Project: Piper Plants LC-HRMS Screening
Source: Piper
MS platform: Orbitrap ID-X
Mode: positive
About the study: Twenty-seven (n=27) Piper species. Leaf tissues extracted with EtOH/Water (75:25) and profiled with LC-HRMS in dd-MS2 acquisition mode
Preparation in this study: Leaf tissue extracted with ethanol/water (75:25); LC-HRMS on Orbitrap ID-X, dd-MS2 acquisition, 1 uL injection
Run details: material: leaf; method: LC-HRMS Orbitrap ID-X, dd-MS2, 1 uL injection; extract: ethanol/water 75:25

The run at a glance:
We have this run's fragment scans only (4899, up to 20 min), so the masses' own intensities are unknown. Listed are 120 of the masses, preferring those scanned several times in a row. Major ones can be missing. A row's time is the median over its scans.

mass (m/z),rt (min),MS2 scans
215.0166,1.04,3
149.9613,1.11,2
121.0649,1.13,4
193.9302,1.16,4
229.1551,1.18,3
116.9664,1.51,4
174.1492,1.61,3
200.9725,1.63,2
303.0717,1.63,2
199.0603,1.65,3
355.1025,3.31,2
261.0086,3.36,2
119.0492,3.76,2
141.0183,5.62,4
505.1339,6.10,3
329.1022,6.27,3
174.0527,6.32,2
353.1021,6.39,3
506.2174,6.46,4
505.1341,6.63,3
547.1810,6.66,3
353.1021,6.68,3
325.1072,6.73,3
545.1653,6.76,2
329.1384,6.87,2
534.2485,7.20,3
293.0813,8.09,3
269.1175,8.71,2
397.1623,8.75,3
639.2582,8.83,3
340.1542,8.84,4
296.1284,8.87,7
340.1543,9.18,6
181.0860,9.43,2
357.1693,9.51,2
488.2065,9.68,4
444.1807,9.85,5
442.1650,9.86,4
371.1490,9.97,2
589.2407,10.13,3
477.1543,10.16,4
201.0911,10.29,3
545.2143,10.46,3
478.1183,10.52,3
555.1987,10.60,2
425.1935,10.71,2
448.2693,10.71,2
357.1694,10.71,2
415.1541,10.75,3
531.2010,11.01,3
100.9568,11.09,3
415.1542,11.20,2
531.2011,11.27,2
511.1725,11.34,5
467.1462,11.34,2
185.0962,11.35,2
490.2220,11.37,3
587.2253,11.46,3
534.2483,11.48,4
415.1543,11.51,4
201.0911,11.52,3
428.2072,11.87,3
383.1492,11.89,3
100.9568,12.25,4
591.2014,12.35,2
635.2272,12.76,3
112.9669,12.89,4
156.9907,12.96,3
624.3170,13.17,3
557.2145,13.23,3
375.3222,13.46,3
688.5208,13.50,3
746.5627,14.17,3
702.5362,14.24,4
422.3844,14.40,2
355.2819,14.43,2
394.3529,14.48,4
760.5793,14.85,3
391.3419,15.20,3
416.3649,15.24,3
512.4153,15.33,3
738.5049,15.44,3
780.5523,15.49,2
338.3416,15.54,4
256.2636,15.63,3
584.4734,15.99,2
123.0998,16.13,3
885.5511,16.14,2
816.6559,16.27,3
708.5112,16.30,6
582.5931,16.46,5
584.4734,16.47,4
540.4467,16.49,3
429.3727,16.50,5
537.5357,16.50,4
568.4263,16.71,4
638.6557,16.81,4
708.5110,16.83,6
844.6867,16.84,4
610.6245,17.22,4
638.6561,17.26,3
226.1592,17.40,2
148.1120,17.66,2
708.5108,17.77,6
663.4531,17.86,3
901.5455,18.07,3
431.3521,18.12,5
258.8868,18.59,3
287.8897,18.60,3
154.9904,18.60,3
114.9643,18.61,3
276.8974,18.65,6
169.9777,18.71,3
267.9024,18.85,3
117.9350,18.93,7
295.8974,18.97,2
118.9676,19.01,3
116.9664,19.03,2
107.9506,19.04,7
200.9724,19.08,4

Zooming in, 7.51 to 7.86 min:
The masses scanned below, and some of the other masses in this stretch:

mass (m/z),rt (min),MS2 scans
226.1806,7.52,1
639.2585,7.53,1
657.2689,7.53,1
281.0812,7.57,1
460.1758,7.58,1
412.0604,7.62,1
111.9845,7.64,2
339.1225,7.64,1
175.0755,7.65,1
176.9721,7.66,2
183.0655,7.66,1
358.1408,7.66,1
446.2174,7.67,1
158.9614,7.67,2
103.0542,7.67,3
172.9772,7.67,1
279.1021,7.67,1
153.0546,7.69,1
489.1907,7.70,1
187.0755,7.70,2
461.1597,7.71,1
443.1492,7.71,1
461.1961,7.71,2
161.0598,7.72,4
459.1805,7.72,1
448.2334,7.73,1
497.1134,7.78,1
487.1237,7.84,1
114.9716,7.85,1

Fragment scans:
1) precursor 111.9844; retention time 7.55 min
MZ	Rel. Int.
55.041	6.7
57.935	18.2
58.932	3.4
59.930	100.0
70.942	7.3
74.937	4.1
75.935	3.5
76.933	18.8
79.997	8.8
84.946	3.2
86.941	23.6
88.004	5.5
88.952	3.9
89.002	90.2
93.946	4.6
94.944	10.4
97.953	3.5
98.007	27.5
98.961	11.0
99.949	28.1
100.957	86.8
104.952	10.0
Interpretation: Likely inorganic or metal-containing ion. Estimated probability 0.80.

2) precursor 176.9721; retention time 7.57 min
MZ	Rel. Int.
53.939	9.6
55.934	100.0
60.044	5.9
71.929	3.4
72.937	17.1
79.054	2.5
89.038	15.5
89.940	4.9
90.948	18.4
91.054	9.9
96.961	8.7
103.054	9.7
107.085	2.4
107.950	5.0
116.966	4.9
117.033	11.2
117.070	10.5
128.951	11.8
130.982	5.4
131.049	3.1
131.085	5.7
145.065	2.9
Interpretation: Likely inorganic or metal-containing ion. Estimated probability 0.80.

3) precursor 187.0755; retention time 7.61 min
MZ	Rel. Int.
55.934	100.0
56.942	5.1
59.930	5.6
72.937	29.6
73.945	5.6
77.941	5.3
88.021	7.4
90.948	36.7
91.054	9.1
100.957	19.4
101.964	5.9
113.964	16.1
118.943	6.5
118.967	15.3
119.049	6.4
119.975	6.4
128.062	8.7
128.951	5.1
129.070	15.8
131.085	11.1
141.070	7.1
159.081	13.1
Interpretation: Likely inorganic or metal-containing ion. Estimated probability 0.80.

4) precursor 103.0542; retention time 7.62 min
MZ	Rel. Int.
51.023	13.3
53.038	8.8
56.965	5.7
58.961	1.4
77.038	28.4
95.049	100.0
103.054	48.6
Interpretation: The ion is C8H7+. Much of the strong signal is not assigned to this ion.

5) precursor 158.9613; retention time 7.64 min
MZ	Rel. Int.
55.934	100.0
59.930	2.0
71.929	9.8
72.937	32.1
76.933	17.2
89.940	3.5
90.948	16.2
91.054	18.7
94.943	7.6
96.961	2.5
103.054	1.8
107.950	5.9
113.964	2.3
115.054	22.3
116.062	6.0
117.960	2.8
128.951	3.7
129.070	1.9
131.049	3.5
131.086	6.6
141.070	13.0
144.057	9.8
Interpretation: Likely salt cluster ion. Estimated probability 0.80.

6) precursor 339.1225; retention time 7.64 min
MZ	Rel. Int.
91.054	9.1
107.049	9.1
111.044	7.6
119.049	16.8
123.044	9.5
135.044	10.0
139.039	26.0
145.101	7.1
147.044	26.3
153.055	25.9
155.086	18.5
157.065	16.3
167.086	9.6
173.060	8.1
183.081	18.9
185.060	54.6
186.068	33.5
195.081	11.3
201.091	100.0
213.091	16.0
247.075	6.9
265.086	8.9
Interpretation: The ion is C20H19O5+. Estimated probability 0.99.
Peaks: 91.054 C7H7+; 107.049 C7H7O+; 111.044 C6H7O2+; 119.049 C8H7O+; 123.044 C7H7O2+; 135.044 C8H7O2+; 139.039 C7H7O3+; 145.101 C11H13+; 147.044 C9H7O2+; 153.055 C8H9O3+; 155.086 C12H11+; 157.065 C11H9O+; 167.086 C13H11+; 173.060 C11H9O2+; 183.081 C13H11O+; 185.060 C12H9O2+; 186.068 C12H10O2+•; 195.081 C14H11O+; 201.091 C13H13O2+; 213.091 C14H13O2+; 247.075 C17H11O2+ (loss of C3H8O3); 265.086 C17H13O3+ (loss of C3H6O2)

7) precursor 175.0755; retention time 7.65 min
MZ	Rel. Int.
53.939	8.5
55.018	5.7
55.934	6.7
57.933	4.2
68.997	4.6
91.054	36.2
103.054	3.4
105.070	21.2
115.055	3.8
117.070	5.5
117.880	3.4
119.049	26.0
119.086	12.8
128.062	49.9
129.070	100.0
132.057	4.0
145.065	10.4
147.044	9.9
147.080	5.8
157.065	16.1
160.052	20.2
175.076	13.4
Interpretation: The ion is C11H11O2+. Estimated probability 1.00.
Peaks: 55.018 C3H3O+; 68.997 C3HO2+; 91.054 C7H7+ (loss of C4H4O2); 105.070 C8H9+ (loss of C3H2O2); 117.070 C9H9+ (loss of C2H2O2); 119.049 C8H7O+ (loss of C3H4O); 119.086 C9H11+ (loss of C2O2); 128.062 C10H8+•; 129.070 C10H9+ (loss of CH2O2); 145.065 C10H9O+ (loss of CH2O); 147.044 C9H7O2+ (loss of C2H4); 147.080 C10H11O+ (loss of CO); 157.065 C11H9O+ (loss of H2O); 160.052 C10H8O2+•; 175.076 precursor

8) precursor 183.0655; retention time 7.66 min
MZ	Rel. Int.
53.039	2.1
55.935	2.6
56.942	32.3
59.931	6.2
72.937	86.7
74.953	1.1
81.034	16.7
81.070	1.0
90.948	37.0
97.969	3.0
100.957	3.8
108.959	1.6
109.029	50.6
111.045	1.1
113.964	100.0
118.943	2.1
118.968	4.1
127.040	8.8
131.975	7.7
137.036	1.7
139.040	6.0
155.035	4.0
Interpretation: C9H11O4+; most likely C9H10O4 as [M+H]+. No structure assigned. Much of the strong signal is not assigned to this ion.

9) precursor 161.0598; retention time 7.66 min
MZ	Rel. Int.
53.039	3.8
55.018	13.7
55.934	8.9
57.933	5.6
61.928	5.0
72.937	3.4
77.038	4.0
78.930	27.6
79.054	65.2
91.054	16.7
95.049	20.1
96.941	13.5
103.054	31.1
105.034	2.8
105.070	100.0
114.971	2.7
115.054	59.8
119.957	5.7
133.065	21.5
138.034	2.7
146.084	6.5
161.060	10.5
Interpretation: The ion is C10H9O2+. Estimated probability 1.00.
Peaks: 55.018 C3H3O+; 79.054 C6H7+ (loss of C4H2O2); 91.054 C7H7+ (loss of C3H2O2); 95.049 C6H7O+ (loss of C4H2O); 103.054 C8H7+ (loss of C2H2O2); 105.070 C8H9+ (loss of C2O2); 115.054 C9H7+ (loss of CH2O2); 133.065 C9H9O+ (loss of CO); 161.060 precursor

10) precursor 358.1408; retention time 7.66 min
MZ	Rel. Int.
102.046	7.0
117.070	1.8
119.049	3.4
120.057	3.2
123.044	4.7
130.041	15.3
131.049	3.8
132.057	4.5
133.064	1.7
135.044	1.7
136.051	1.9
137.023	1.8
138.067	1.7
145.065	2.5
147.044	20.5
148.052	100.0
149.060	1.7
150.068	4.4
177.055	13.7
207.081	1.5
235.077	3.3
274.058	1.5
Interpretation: Tentative formulas, best first: C16H25NO6P+, score 0.19. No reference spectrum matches.

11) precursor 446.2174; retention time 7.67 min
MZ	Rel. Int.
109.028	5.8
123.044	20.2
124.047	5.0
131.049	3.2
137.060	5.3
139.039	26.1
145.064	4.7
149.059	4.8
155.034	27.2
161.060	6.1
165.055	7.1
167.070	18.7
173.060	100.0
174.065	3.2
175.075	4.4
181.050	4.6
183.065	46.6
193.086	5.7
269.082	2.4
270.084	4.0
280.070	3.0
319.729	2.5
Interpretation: C24H32NO7+; most likely C24H28O7 as [M+NH4]+. No structure assigned. Estimated probability 0.74.
Peaks: 109.028 C6H5O2+; 123.044 C7H7O2+; 137.060 C8H9O2+; 139.039 C7H7O3+; 145.064 C10H9O+; 149.059 C9H9O2+; 155.034 C7H7O4+; 161.060 C10H9O2+; 165.055 C9H9O3+; 167.070 C9H11O3+; 173.060 C11H9O2+; 175.075 C11H11O2+; 183.065 C9H11O4+; 193.086 C11H13O3+

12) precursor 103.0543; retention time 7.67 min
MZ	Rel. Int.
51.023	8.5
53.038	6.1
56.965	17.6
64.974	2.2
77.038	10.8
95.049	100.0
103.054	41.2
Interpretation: The ion is C8H7+. Much of the strong signal is not assigned to this ion.

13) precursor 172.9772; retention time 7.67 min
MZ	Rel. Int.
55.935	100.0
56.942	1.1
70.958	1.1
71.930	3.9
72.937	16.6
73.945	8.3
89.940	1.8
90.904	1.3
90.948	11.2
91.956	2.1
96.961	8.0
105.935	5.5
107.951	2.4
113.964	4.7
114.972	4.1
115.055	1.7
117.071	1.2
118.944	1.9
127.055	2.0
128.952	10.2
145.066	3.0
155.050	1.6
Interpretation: Likely inorganic or metal-containing ion. Estimated probability 0.80.

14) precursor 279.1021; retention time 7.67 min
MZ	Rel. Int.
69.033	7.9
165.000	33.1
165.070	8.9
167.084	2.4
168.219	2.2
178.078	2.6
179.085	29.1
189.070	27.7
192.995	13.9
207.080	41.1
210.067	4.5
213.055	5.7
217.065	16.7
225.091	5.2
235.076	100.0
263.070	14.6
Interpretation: Tentative composition C18H15O3+. Estimated probability 0.81.
Peaks: 69.033 C4H5O+; 165.070 C13H9+; 179.085 C14H11+; 189.070 C15H9+ (loss of C3H6O3); 207.080 C15H11O+ (loss of C3H4O2); 213.055 C13H9O3+ (loss of C5H6); 217.065 C16H9O+ (loss of C2H6O2); 225.091 C15H13O2+ (loss of C3H2O); 235.076 C16H11O2+ (loss of C2H4O); 263.070 C17H11O3+ (loss of CH4)

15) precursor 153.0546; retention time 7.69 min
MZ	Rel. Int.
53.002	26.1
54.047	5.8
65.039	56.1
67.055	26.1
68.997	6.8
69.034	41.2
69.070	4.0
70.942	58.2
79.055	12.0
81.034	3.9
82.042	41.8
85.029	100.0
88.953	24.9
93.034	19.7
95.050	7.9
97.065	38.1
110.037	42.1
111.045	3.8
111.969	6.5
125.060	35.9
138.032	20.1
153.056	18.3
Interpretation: C8H9O3+; most likely C8H8O3 as [M+H]+. No structure assigned. Estimated probability 0.75.
Peaks: 53.002 C3HO+; 65.039 C5H5+ (loss of C3H4O3); 67.055 C5H7+ (loss of C3H2O3); 68.997 C3HO2+ (loss of C5H8O); 69.034 C4H5O+ (loss of C4H4O2); 69.070 C5H9+ (loss of C3O3); 79.055 C6H7+ (loss of C2H2O3); 85.029 C4H5O2+ (loss of C4H4O); 93.034 C6H5O+ (loss of C2H4O2); 95.050 C6H7O+ (loss of C2H2O2); 97.065 C6H9O+ (loss of C2O2); 110.037 C6H6O2+•; 125.060 C7H9O2+ (loss of CO); 153.056 precursor
Chance of each structure for C8H8O3 [M+H]+: 2-Methoxy-5-methyl-1,4-benzoquinone, COC1=CC(=O)C(C)=CC1=O 12%; 5-methoxy-3-methylcyclohexa-3,5-diene-1,2-dione, COC1=CC(=O)C(=O)C(C)=C1 11%; 3-Methoxy-2,5-toluquinone, COC1=CC(=O)C=C(C)C1=O 5%; 3-ethenyl-4-methoxypyran-2-one, C=Cc1c(OC)ccoc1=O 4%; none of these 68%

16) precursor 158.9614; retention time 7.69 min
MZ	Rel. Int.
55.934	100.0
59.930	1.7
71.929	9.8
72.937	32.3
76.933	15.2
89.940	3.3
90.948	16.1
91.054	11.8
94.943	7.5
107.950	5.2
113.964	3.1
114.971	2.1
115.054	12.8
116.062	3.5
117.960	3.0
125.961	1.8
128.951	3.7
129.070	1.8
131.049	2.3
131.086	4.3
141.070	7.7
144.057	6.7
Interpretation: Likely salt cluster ion. Estimated probability 0.80.

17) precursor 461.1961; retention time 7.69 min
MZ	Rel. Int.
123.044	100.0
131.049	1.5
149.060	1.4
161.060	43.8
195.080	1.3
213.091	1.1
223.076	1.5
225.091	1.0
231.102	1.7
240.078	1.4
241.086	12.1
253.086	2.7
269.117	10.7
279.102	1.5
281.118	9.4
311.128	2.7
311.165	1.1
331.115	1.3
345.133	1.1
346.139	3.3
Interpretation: Tentative formulas, best first: C28H29O6+, score 0.89. Under C28H29O6+: peaks explained: 281.118 C18H17O3+, 269.117 C17H17O3+, 241.086 C15H13O3+, 161.060 C10H9O2+, 123.044 C7H7O2+. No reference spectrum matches.

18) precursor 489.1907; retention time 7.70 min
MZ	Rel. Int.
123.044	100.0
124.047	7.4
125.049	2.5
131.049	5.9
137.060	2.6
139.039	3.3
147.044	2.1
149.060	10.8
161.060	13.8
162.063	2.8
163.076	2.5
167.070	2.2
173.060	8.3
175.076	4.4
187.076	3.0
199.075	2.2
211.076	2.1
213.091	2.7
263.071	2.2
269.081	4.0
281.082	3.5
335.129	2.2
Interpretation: Fragments with one fitting formula: 123.044 C7H7O2+. Formula: undetermined. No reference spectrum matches. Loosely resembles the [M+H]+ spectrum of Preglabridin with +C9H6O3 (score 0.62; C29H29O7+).

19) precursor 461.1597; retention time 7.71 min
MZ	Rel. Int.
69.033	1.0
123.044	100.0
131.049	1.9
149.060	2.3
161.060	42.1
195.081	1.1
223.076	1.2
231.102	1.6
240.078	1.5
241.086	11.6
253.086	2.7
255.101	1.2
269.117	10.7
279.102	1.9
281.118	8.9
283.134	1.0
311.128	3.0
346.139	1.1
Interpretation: The ion is C27H25O7+. Another ion of the same compound would help confirm this. Estimated probability 0.91.
Peaks: 123.044 C7H7O2+; 161.060 C10H9O2+; 241.086 C15H13O3+; 269.117 C17H17O3+; 281.118 C18H17O3+

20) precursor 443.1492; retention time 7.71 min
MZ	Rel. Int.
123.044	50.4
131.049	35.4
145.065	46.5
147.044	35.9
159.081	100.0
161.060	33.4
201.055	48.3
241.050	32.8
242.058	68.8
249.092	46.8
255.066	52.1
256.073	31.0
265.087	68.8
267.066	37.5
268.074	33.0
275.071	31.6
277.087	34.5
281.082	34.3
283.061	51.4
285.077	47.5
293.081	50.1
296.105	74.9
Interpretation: C27H23O6+; most likely C27H22O6 as [M+H]+. No structure assigned. Estimated probability 0.94.
Peaks: 123.044 C7H7O2+; 131.049 C9H7O+; 145.065 C10H9O+; 147.044 C9H7O2+; 159.081 C11H11O+; 161.060 C10H9O2+; 201.055 C12H9O3+; 242.058 C14H10O4+•; 255.066 C15H11O4+; 256.073 C15H12O4+•; 293.081 C18H13O4+
Chance of each structure for C27H22O6 [M+H]+: Mulberrofuran H, CC12C=C(c3c(O)cc(-c4cc5ccc(O)cc5o4)cc3O)CC(C1)c1ccc(O)cc1O2 15%; none of these 85%

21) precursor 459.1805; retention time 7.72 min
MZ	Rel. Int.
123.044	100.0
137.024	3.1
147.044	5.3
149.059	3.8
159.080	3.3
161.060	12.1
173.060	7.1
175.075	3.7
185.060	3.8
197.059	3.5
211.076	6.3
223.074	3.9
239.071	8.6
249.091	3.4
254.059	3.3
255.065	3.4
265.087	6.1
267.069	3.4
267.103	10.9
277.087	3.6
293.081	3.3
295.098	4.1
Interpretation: Tentative composition C28H27O6+. Estimated probability 0.81.
Peaks: 123.044 C7H7O2+; 147.044 C9H7O2+; 161.060 C10H9O2+; 173.060 C11H9O2+; 211.076 C14H11O2+; 239.071 C15H11O3+

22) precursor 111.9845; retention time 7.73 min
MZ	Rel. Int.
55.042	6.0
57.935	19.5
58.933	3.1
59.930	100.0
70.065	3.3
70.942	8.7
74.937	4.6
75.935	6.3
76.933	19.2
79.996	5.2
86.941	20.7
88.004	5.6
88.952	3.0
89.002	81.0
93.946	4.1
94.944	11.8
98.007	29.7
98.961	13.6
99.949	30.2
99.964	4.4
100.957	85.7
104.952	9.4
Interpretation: Likely inorganic or metal-containing ion. Estimated probability 0.80.

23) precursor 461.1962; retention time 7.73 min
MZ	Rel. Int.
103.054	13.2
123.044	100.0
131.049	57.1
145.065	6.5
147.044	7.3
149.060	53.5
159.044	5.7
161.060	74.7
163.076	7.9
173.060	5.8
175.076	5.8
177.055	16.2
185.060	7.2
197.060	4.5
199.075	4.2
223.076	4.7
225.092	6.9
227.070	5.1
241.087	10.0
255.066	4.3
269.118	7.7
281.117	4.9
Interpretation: Tentative composition C28H29O6+. Estimated probability 0.60.
Peaks: 103.054 C8H7+; 123.044 C7H7O2+; 131.049 C9H7O+; 145.065 C10H9O+; 147.044 C9H7O2+; 149.060 C9H9O2+; 159.044 C10H7O2+; 161.060 C10H9O2+; 163.076 C10H11O2+; 173.060 C11H9O2+; 175.076 C11H11O2+; 177.055 C10H9O3+; 185.060 C12H9O2+; 197.060 C13H9O2+; 199.075 C13H11O2+; 223.076 C15H11O2+; 227.070 C14H11O3+; 255.066 C15H11O4+; 281.117 C18H17O3+

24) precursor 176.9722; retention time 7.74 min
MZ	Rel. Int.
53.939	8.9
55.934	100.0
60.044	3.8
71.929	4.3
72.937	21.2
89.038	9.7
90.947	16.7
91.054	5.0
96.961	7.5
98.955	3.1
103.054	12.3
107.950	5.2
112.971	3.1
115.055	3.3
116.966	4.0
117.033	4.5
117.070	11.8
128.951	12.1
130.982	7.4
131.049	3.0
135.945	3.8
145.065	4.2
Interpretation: Likely inorganic or metal-containing ion. Estimated probability 0.80.

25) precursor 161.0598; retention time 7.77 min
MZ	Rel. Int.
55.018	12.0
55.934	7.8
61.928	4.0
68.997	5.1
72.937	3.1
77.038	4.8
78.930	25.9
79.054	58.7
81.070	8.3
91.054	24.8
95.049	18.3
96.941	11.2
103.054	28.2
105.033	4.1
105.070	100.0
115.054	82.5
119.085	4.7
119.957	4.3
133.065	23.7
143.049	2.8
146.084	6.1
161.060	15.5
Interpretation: The ion is C10H9O2+. Estimated probability 1.00.
Peaks: 55.018 C3H3O+; 68.997 C3HO2+ (loss of C7H8); 77.038 C6H5+ (loss of C4H4O2); 79.054 C6H7+ (loss of C4H2O2); 91.054 C7H7+ (loss of C3H2O2); 95.049 C6H7O+ (loss of C4H2O); 103.054 C8H7+ (loss of C2H2O2); 105.033 C7H5O+ (loss of C3H4O); 105.070 C8H9+ (loss of C2O2); 115.054 C9H7+ (loss of CH2O2); 133.065 C9H9O+ (loss of CO); 161.060 precursor

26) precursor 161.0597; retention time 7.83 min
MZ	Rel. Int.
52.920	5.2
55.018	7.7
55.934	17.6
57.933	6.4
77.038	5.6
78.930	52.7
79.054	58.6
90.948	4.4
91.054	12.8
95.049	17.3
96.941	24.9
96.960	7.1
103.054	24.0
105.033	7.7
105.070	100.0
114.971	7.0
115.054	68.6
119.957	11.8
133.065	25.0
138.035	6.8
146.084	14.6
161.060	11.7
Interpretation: The ion is C10H9O2+. Estimated probability 1.00.
Peaks: 55.018 C3H3O+; 77.038 C6H5+ (loss of C4H4O2); 79.054 C6H7+ (loss of C4H2O2); 91.054 C7H7+ (loss of C3H2O2); 95.049 C6H7O+ (loss of C4H2O); 103.054 C8H7+ (loss of C2H2O2); 105.033 C7H5O+ (loss of C3H4O); 105.070 C8H9+ (loss of C2O2); 115.054 C9H7+ (loss of CH2O2); 133.065 C9H9O+ (loss of CO); 161.060 precursor

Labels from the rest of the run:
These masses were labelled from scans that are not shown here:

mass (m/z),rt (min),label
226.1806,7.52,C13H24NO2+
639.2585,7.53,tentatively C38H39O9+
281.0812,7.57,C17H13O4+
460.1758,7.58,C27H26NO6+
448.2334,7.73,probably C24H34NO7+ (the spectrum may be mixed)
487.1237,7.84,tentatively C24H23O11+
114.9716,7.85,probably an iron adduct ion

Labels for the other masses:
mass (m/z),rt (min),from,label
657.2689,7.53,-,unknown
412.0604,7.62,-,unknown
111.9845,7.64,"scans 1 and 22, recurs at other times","probably an inorganic or metal-containing ion (perhaps background, or a peak's tail)"
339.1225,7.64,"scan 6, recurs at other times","C20H19O5+ (perhaps background, or a peak's tail)"
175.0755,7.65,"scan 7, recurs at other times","C11H11O2+ (perhaps background, or a peak's tail)"
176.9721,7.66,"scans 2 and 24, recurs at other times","probably an inorganic or metal-containing ion (perhaps background, or a peak's tail)"
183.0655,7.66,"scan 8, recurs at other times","probably C9H10O4 [M+H]+ (the spectrum may be mixed) (perhaps background, or a peak's tail)"
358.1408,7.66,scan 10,unknown
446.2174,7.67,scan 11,probably C24H28O7 [M+NH4]+
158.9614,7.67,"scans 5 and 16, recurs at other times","probably a salt cluster ion (perhaps background, or a peak's tail)"
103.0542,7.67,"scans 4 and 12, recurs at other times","probably C8H7+ (the spectrum may be mixed) (perhaps background, or a peak's tail)"
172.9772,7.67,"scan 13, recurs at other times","probably an inorganic or metal-containing ion (perhaps background, or a peak's tail)"
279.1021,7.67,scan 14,tentatively C18H15O3+
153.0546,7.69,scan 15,probably C8H8O3 [M+H]+
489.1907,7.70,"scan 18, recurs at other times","unknown (perhaps background, or a peak's tail)"
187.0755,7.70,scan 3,probably an inorganic or metal-containing ion
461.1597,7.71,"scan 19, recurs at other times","probably C27H25O7+ (perhaps background, or a peak's tail)"
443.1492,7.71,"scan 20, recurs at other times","probably C27H22O6 [M+H]+ (perhaps background, or a peak's tail)"
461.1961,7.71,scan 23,tentatively C28H29O6+
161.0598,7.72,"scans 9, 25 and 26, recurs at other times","C10H9O2+ (perhaps background, or a peak's tail)"
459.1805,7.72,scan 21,tentatively C28H27O6+
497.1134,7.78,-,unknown